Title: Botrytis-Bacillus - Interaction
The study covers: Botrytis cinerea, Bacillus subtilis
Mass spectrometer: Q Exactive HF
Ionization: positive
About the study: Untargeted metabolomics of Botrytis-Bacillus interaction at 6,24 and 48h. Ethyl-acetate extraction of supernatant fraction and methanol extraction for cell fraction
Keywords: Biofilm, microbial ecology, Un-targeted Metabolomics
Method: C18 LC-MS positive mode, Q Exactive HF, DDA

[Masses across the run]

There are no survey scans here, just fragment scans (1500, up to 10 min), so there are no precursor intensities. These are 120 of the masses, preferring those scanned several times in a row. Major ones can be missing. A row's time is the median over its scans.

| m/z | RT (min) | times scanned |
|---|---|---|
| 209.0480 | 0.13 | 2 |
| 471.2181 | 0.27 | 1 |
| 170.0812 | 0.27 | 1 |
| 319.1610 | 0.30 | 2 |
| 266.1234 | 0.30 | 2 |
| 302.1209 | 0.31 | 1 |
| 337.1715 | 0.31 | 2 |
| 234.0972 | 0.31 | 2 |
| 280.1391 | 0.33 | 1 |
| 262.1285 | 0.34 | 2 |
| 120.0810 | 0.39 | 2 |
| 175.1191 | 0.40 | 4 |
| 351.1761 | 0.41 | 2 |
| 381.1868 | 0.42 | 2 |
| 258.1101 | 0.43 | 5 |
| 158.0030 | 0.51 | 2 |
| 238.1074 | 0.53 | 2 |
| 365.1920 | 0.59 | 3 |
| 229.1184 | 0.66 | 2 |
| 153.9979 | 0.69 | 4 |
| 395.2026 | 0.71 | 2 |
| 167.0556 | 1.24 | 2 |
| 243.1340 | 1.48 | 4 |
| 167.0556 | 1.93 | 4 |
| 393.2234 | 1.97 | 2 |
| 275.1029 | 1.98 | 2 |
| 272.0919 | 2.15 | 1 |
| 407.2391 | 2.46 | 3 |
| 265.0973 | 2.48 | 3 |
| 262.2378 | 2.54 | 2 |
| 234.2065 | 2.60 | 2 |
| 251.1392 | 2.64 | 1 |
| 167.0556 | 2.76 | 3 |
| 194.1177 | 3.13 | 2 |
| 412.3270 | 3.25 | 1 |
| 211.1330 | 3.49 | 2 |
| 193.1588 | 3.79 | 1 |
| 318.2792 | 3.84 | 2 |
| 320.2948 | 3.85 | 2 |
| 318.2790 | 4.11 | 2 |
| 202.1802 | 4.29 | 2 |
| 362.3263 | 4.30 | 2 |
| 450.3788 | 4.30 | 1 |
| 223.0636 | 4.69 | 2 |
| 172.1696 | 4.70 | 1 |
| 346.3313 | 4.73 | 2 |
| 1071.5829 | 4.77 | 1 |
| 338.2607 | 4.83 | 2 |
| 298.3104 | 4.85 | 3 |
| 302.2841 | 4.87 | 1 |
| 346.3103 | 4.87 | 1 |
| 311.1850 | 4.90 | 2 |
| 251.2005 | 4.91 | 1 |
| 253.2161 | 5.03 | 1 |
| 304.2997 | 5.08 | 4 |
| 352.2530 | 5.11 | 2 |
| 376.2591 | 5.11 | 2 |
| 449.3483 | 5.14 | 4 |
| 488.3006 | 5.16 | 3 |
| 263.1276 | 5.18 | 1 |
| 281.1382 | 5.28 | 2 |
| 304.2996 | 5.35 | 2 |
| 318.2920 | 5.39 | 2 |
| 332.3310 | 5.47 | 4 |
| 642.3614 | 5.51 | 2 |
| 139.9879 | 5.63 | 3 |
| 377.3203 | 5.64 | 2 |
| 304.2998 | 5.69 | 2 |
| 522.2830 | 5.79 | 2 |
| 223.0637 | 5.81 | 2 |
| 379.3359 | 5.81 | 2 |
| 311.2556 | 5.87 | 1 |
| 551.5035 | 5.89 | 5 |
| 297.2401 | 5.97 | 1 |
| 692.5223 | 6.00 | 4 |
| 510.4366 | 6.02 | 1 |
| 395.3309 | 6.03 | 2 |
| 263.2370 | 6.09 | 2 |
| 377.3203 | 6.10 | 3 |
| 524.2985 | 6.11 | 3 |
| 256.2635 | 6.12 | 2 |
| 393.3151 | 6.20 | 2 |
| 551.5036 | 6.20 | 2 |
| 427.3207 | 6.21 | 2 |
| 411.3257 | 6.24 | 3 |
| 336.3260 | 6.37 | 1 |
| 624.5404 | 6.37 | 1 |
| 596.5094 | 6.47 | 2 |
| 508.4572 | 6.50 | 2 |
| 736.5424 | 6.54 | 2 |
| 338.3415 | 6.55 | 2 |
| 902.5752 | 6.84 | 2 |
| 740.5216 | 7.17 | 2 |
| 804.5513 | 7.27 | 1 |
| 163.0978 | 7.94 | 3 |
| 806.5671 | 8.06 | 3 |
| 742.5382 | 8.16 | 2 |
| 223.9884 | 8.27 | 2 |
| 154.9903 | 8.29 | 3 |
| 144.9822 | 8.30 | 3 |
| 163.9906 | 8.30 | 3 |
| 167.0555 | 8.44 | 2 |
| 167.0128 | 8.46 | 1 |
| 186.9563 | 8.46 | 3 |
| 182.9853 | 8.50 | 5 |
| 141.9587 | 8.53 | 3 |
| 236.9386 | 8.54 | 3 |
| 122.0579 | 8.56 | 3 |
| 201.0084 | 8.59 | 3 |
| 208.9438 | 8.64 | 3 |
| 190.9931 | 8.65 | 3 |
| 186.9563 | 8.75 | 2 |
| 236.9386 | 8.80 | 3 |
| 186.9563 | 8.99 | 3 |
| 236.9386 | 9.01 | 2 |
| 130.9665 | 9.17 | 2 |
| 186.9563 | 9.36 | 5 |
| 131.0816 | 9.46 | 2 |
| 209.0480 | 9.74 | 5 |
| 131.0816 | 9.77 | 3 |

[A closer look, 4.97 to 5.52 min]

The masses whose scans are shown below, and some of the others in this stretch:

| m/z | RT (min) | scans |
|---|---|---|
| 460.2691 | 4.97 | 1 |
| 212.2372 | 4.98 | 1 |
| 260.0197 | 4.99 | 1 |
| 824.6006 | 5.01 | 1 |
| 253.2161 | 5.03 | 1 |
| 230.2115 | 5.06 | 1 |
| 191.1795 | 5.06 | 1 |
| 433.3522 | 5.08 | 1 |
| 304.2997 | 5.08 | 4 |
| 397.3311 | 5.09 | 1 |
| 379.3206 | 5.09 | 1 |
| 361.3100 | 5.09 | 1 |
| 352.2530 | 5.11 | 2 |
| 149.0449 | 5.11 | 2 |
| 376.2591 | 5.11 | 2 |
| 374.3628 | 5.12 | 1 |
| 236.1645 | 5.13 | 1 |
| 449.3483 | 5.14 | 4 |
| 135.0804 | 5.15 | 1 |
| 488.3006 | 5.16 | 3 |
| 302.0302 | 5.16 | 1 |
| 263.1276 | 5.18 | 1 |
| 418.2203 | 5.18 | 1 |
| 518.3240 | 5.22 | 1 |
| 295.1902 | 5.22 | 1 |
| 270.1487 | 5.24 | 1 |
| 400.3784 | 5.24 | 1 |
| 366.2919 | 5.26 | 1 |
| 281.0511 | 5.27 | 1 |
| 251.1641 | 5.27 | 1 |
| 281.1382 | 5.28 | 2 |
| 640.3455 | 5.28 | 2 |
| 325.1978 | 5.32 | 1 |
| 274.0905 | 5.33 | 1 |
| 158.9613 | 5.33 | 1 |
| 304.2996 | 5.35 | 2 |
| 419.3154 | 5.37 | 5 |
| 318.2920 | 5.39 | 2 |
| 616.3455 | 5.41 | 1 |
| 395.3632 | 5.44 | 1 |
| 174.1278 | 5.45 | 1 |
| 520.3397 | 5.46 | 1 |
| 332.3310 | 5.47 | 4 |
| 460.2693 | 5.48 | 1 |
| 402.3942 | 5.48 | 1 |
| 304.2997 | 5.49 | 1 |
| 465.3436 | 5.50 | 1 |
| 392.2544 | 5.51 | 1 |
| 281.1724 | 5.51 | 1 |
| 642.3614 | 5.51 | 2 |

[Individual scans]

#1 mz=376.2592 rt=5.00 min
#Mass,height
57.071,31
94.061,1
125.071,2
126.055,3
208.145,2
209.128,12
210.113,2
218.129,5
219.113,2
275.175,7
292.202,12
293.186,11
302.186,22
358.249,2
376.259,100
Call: [M+H]+ of C21H33N3O3, probably CC(C)(C)C(=O)Nc1cc(NC(=O)C(C)(C)C)cc(NC(=O)C(C)(C)C)c1. Likely class: Benzene and substituted derivatives.
Possible structures for C21H33N3O3 [M+H]+ (probability):
CC(C)(C)C(=O)Nc1cc(NC(=O)C(C)(C)C)cc(NC(=O)C(C)(C)C)c1: 0.75
other: 0.25
Peak formulas, by exact mass:
57.071 C4H9+ (*C(C)(C)C)
125.071 C6H9N2O+
126.055 C6H8NO2+
208.145 C11H18N3O+
209.128 C11H17N2O2+
210.113 C11H16NO3+
218.129 C12H16N3O+
219.113 C12H15N2O2+
275.175 C16H23N2O2+ (*c1cc(NC(=O)C(C)(C)C)cc(NC(=O)C(C)(C)C)c1)
292.202 C16H26N3O2+ (*Nc1cc(NC(=O)C(C)(C)C)cc(NC(=O)C(C)(C)C)c1)
302.186 C17H24N3O2+ (loss of C4H10O)
358.249 C21H32N3O2+ (loss of H2O)
376.259 precursor

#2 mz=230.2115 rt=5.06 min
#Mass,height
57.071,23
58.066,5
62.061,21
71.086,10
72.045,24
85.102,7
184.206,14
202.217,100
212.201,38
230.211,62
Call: Ion C13H28NO2+, likely [M+H]+ of C13H27NO2; structure open.
Peak formulas, by exact mass:
57.071 C4H9+
58.066 C3H8N+
62.061 C2H8NO+
71.086 C5H11+
72.045 C3H6NO+
85.102 C6H13+
184.206 C12H26N+ (loss of CH2O2)
202.217 C12H28NO+ (loss of CO)
212.201 C13H26NO+ (loss of H2O)
230.211 precursor

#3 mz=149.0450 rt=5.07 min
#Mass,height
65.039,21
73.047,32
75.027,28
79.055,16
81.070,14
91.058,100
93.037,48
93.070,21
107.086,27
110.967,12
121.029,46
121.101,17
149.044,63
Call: No confident formula. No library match.

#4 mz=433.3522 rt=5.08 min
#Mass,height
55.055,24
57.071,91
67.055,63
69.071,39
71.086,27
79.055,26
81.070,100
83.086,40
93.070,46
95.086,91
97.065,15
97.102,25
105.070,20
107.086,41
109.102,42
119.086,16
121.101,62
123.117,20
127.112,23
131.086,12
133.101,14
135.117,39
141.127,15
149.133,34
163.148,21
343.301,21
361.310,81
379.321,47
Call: Ion C24H49O6+, likely [M+H]+ of C24H48O6; structure open.
Possible structures for C24H48O6 [M+H]+ (probability):
CCCCCCCC(O)C(O)CCC(O)C(O)CCCCCCCCCCC(=O)O (in silico): 0.06
Tetrasclerol F, CCCCCCCCCC(O)C(O)CCC(O)C(O)CCCCCCCCC(=O)O: 0.04
other: 0.90
Peak formulas, by exact mass:
55.055 C4H7+
57.071 C4H9+
67.055 C5H7+
69.071 C5H9+
71.086 C5H11+
79.055 C6H7+
81.070 C6H9+
83.086 C6H11+
93.070 C7H9+
95.086 C7H11+
97.065 C6H9O+
97.102 C7H13+
105.070 C8H9+
107.086 C8H11+
109.102 C8H13+
119.086 C9H11+
121.101 C9H13+
123.117 C9H15+
127.112 C8H15O+
131.086 C10H11+
133.101 C10H13+
135.117 C10H15+
141.127 C9H17O+
149.133 C11H17+
163.148 C12H19+
343.301 C24H39O+
361.310 C24H41O2+
379.321 C24H43O3+ (loss of 3 H2O)

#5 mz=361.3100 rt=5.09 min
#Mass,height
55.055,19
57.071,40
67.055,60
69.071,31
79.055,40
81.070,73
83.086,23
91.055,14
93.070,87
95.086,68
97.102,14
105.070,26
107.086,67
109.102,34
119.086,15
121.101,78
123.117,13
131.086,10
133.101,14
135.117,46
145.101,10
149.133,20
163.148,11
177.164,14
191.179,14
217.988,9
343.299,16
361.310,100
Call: Likely the lipid FA 24:4 (C24H40O2, [M+H]+).
Peak formulas, by exact mass:
55.055 C4H7+
57.071 C4H9+
67.055 C5H7+
69.071 C5H9+
79.055 C6H7+
81.070 C6H9+
83.086 C6H11+
91.055 C7H7+
93.070 C7H9+
95.086 C7H11+
97.102 C7H13+
105.070 C8H9+
107.086 C8H11+
109.102 C8H13+
119.086 C9H11+
121.101 C9H13+
123.117 C9H15+
131.086 C10H11+
133.101 C10H13+
135.117 C10H15+
145.101 C11H13+
149.133 C11H17+
163.148 C12H19+
177.164 C13H21+
191.179 C14H23+
361.310 precursor

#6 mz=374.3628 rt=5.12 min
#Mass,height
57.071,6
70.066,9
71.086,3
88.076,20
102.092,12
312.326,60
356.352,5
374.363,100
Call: Composition C22H48NO3+; not identified further.

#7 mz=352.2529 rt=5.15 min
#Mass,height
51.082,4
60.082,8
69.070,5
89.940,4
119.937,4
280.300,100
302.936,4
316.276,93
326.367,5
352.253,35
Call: Losses from the precursor: HCl to 316.276. Low-mass fragments fit 69.070 C5H9+. No confident formula. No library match.

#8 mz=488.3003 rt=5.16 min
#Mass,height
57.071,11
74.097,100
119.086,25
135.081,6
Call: Ranked ion formulas (unconfirmed): C28H42NO6+, score 0.61. If C28H42NO6+: fragment formulas: 135.081 C9H11O+, 119.086 C9H11+, 74.097 C4H12N+, 57.071 C4H9+. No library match.

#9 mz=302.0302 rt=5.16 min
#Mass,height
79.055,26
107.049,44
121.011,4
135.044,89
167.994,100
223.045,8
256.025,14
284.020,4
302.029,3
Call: Tentatively 2-(1,3-benzothiazol-2-ylsulfanyl)-2-phenylacetic acid, O=C(O)C(Sc1nc2ccccc2s1)c1ccccc1 (C15H11NO2S2, [M+H]+). Likely class: Benzothiazoles.
Possible structures for C15H11NO2S2 [M+H]+ (probability):
2-(1,3-benzothiazol-2-ylsulfanyl)-2-phenylacetic acid, O=C(O)C(Sc1nc2ccccc2s1)c1ccccc1: 0.65
other: 0.35
Peak formulas, by exact mass:
79.055 C6H7+
107.049 C7H7O+
135.044 C8H7O2+
167.994 C7H6NS2+
302.029 precursor

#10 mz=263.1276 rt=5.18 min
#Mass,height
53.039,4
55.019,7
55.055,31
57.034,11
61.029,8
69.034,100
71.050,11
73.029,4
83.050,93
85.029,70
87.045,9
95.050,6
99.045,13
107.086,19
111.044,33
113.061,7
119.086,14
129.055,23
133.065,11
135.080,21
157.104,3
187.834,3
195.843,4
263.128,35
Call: Composition C15H19O4+; not identified further.
Peak formulas, by exact mass:
53.039 C4H5+
55.019 C3H3O+
55.055 C4H7+
57.034 C3H5O+
61.029 C2H5O2+
69.034 C4H5O+
71.050 C4H7O+
73.029 C3H5O2+
83.050 C5H7O+
85.029 C4H5O2+
87.045 C4H7O2+
95.050 C6H7O+
99.045 C5H7O2+
107.086 C8H11+
111.044 C6H7O2+
113.061 C6H9O2+
119.086 C9H11+
129.055 C6H9O3+
133.065 C9H9O+
135.080 C9H11O+
263.128 precursor

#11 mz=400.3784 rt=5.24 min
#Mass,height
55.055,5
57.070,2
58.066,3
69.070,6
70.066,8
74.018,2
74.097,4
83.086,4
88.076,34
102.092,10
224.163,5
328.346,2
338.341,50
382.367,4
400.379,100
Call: Ion C24H50NO3+, likely [M+H]+ of C24H49NO3; structure open. Likely class: Organonitrogen compounds.
Possible structures (probability):
CCCCCCCCC=CCCCCCCCCN(CCO)CCOCCO as [M+H]+: 0.34
tris(2-hydroxyethyl)-[(Z)-octadec-9-enyl]azanium, CCCCCCCCC=CCCCCCCCC[N+](CCO)(CCO)CCO as [M]+: 0.04
other: 0.62
Peak formulas, by exact mass:
55.055 C4H7+
57.070 C4H9+
58.066 C3H8N+
69.070 C5H9+
70.066 C4H8N+
74.097 C4H12N+
83.086 C6H11+
88.076 C4H10NO+
102.092 C5H12NO+
400.379 precursor

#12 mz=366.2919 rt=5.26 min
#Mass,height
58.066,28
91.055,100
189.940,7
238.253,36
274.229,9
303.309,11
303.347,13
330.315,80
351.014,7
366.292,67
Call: Ion C23H41ClN+, likely [M+H]+ of C23H40ClN; structure open. Likely class: Benzene and substituted derivatives.
Peak formulas, by exact mass:
58.066 C3H8N+
91.055 C7H7+
238.253 C16H32N+
366.292 precursor

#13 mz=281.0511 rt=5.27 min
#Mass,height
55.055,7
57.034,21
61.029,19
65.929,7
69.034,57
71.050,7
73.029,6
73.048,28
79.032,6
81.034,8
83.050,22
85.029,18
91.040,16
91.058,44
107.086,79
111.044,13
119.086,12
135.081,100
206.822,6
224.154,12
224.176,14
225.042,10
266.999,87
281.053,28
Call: Likely siloxane background ion. A better scan would help confirm this.

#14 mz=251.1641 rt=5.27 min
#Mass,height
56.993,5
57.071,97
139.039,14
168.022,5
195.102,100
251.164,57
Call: Tentatively 3,5-Di-Tert-Butyl-4-Hydroxybenzoic Acid, CC(C)(C)c1cc(C(=O)O)cc(C(C)(C)C)c1O (C15H22O3, [M+H]+). Likely class: Benzene and substituted derivatives.
Possible structures for C15H22O3 [M+H]+ (probability):
3,5-Di-Tert-Butyl-4-Hydroxybenzoic Acid, CC(C)(C)c1cc(C(=O)O)cc(C(C)(C)C)c1O: 0.51
other: 0.49
Peak formulas, by exact mass:
57.071 C4H9+
139.039 C7H7O3+
195.102 C11H15O3+ (loss of C4H8)
251.164 precursor

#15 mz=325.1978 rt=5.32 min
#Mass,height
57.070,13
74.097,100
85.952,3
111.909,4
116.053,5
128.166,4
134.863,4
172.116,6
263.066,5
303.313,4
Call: Low-mass fragments fit 74.097 C4H12N+, 57.070 C4H9+. No confident formula. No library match.

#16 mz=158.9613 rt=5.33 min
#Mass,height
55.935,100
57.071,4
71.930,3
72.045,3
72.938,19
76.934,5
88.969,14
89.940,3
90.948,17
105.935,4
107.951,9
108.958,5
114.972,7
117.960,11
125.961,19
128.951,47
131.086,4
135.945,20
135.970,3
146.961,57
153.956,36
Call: Likely salt cluster ion.

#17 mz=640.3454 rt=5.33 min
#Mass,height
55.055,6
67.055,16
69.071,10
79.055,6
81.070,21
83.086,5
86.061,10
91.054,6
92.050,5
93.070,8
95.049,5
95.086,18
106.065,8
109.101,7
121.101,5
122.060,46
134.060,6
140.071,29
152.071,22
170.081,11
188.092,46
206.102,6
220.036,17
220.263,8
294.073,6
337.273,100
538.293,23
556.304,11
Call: Ion C29H55NO12P+, likely [M+H]+ of C29H54NO12P; structure open.
Possible structures for C29H54NO12P [M+H]+ (probability):
CCCCCC=CCC=CCCCCCCCC(=O)OCC(O)COP(=O)(O)OCCNCC1(O)OCC(O)C(O)C1O: 0.39
CCCCCC=CCC=CCCCCCCCC(=O)OC(CO)COP(=O)(O)OCCNCC1(O)OCC(O)C(O)C1O: 0.27
Hexosyl LPE 18:2, CCCCCC=CCC=CCCCCCCCC(=O)OC(CO)COP(=O)(O)OCCNC1OC(CO)C(O)C(O)C1O: 0.06
other: 0.28
Peak formulas, by exact mass:
55.055 C4H7+
67.055 C5H7+
69.071 C5H9+
79.055 C6H7+
81.070 C6H9+
83.086 C6H11+
86.061 C4H8NO+
91.054 C7H7+
92.050 C6H6N+
93.070 C7H9+
95.049 C6H7O+
95.086 C7H11+
106.065 C7H8N+
109.101 C8H13+
121.101 C9H13+
122.060 C7H8NO+
134.060 C8H8NO+
140.071 C7H10NO2+
152.071 C8H10NO2+
170.081 C8H12NO3+
188.092 C8H14NO4+
538.293 C28H45NO7P+
556.304 C28H47NO8P+

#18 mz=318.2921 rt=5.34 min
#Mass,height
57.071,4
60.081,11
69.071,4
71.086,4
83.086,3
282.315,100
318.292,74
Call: Ion formula probably C19H41ClN+.

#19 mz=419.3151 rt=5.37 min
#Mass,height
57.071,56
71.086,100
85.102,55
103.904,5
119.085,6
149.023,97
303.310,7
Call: Ion C26H43O4+, likely [M+H]+ of C26H42O4; structure open. Likely class: Benzene and substituted derivatives.
Peak formulas, by exact mass:
57.071 C4H9+
71.086 C5H11+
85.102 C6H13+
119.085 C9H11+
149.023 C8H5O3+

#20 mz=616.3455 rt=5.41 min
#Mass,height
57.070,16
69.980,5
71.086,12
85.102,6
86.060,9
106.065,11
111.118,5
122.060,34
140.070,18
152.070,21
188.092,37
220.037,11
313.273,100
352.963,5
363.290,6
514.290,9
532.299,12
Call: Ion C27H55NO12P+, likely [M+H]+ of C27H54NO12P; structure open. Likely class: Glycerophospholipids.
Possible structures for C27H54NO12P [M+H]+ (probability):
CCCCCCCCCCCCCCCC(=O)OCC(O)COP(=O)(O)OCCNCC1(O)OCC(O)C(O)C1O: 0.41
CCCCCCCCCCCCCCCC(=O)OC(CO)COP(=O)(O)OCCNCC1(O)OCC(O)C(O)C1O: 0.13
other: 0.46
Peak formulas, by exact mass:
57.070 C4H9+
71.086 C5H11+
85.102 C6H13+
86.060 C4H8NO+
106.065 C7H8N+
111.118 C8H15+
122.060 C7H8NO+
140.070 C7H10NO2+
152.070 C8H10NO2+
188.092 C8H14NO4+
220.037 C7H11NO5P+

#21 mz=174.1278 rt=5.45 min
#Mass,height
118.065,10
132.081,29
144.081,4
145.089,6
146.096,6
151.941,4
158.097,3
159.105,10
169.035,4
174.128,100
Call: [M+H]+ of C12H15N, probably 2,2,4-Trimethyl-1,2-dihydroquinoline, CC1=CC(C)(C)Nc2ccccc21. Likely class: Quinolines and derivatives.
Possible structures for C12H15N [M+H]+ (probability):
2,2,4-Trimethyl-1,2-dihydroquinoline, CC1=CC(C)(C)Nc2ccccc21: 0.85
other: 0.15
Peak formulas, by exact mass:
118.065 C8H8N+ (loss of C4H8)
132.081 C9H10N+ (loss of C3H6)
144.081 C10H10N+ (loss of C2H6)
145.089 C10H11N+•
146.096 C10H12N+ (loss of C2H4)
158.097 C11H12N+ (loss of CH4)
159.105 C11H13N+•
174.128 precursor

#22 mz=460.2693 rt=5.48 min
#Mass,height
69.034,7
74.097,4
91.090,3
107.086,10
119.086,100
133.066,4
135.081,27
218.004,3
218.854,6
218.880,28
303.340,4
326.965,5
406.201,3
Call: Composition C26H38NO6+; not identified further. A better scan would help confirm this.
Peak formulas, by exact mass:
69.034 C4H5O+
107.086 C8H11+
119.086 C9H11+
135.081 C9H11O+

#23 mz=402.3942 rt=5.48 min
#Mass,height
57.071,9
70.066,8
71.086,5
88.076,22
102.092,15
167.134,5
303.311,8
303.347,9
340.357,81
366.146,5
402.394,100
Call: Tentatively 2-[2-(2-hydroxyethoxy)ethyl-octadecylamino]ethanol, CCCCCCCCCCCCCCCCCCN(CCO)CCOCCO or a related isomer (C24H51NO3, [M+H]+). Likely class: Organonitrogen compounds.
Peak formulas, by exact mass:
57.071 C4H9+
70.066 C4H8N+
71.086 C5H11+
88.076 C4H10NO+
102.092 C5H12NO+
340.357 C22H46NO+ (loss of C2H6O2)
402.394 precursor

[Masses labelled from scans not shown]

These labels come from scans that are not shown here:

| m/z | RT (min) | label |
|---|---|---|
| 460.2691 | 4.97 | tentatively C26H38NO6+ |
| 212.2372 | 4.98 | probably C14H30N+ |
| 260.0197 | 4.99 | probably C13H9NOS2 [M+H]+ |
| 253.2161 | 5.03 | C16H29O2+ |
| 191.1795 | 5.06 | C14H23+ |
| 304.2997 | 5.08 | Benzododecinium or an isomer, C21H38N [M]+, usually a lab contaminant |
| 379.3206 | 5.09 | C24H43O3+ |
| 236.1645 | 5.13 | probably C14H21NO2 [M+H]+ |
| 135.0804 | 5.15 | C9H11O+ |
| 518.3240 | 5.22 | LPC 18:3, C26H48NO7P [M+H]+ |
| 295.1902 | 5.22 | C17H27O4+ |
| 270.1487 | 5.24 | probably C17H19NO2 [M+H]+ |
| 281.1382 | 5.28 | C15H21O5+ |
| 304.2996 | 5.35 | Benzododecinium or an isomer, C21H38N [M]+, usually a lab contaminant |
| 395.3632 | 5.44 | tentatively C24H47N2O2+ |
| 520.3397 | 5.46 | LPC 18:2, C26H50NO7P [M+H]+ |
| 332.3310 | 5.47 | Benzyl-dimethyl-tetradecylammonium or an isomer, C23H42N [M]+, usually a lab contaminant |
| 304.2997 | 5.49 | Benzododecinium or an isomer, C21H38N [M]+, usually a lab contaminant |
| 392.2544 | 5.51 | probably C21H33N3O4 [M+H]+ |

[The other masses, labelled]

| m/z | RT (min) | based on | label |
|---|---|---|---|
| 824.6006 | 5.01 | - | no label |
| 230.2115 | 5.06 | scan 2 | probably C13H27NO2 [M+H]+ |
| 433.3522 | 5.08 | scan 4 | probably C24H48O6 [M+H]+ |
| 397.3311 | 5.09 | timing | probably [M+H-2H2O]+ of the molecule that gives 433.3522 (C24H48O6) |
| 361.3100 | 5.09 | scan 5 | likely FA 24:4, C24H40O2 [M+H]+ |
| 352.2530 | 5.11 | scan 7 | no label |
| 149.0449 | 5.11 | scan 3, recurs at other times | no label (perhaps background, or a peak's tail) |
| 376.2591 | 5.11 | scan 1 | likely CC(C)(C)C(=O)Nc1cc(NC(=O)C(C)(C)C)cc(NC(=O)C(C)(C)C)c1, C21H33N3O3 [M+H]+, usually a lab contaminant |
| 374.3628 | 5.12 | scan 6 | probably C22H48NO3+ |
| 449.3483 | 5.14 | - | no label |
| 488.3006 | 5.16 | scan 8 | no label |
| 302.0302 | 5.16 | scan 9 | tentatively 2-(1,3-benzothiazol-2-ylsulfanyl)-2-phenylacetic acid, C15H11NO2S2 [M+H]+ |
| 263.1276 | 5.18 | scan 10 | C15H19O4+ |
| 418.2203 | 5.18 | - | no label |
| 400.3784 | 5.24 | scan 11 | probably C24H49NO3 [M+H]+ |
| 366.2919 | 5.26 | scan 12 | probably C23H40ClN [M+H]+ |
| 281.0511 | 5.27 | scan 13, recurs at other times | probably a siloxane background ion (perhaps background, or a peak's tail) |
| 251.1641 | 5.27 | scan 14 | tentatively 3,5-Di-Tert-Butyl-4-Hydroxybenzoic Acid, C15H22O3 [M+H]+, usually a lab contaminant |
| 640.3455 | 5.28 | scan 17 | probably C29H54NO12P [M+H]+ |
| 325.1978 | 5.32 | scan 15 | no label |
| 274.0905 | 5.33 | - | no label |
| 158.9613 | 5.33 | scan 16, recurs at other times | probably a salt cluster ion (perhaps background, or a peak's tail) |
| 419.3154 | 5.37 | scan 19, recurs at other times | probably C26H42O4 [M+H]+ (perhaps background, or a peak's tail) |
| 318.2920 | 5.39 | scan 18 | tentatively C19H41ClN+ |
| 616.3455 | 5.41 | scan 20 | probably C27H54NO12P [M+H]+ |
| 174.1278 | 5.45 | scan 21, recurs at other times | likely 2,2,4-Trimethyl-1,2-dihydroquinoline, C12H15N [M+H]+, usually a lab contaminant (perhaps background, or a peak's tail) |
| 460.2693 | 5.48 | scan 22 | probably C26H38NO6+ |
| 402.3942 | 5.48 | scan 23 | tentatively 2-[2-(2-hydroxyethoxy)ethyl-octadecylamino]ethanol or an isomer, C24H51NO3 [M+H]+, usually a lab contaminant |
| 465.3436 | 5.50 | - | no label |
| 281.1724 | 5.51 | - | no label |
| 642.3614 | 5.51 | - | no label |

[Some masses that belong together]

- At 5.08 min, 2 masses probably come from one molecule, C24H48O6: 433.3522 [M+H]+ and 397.3311 [M+H-2H2O]+.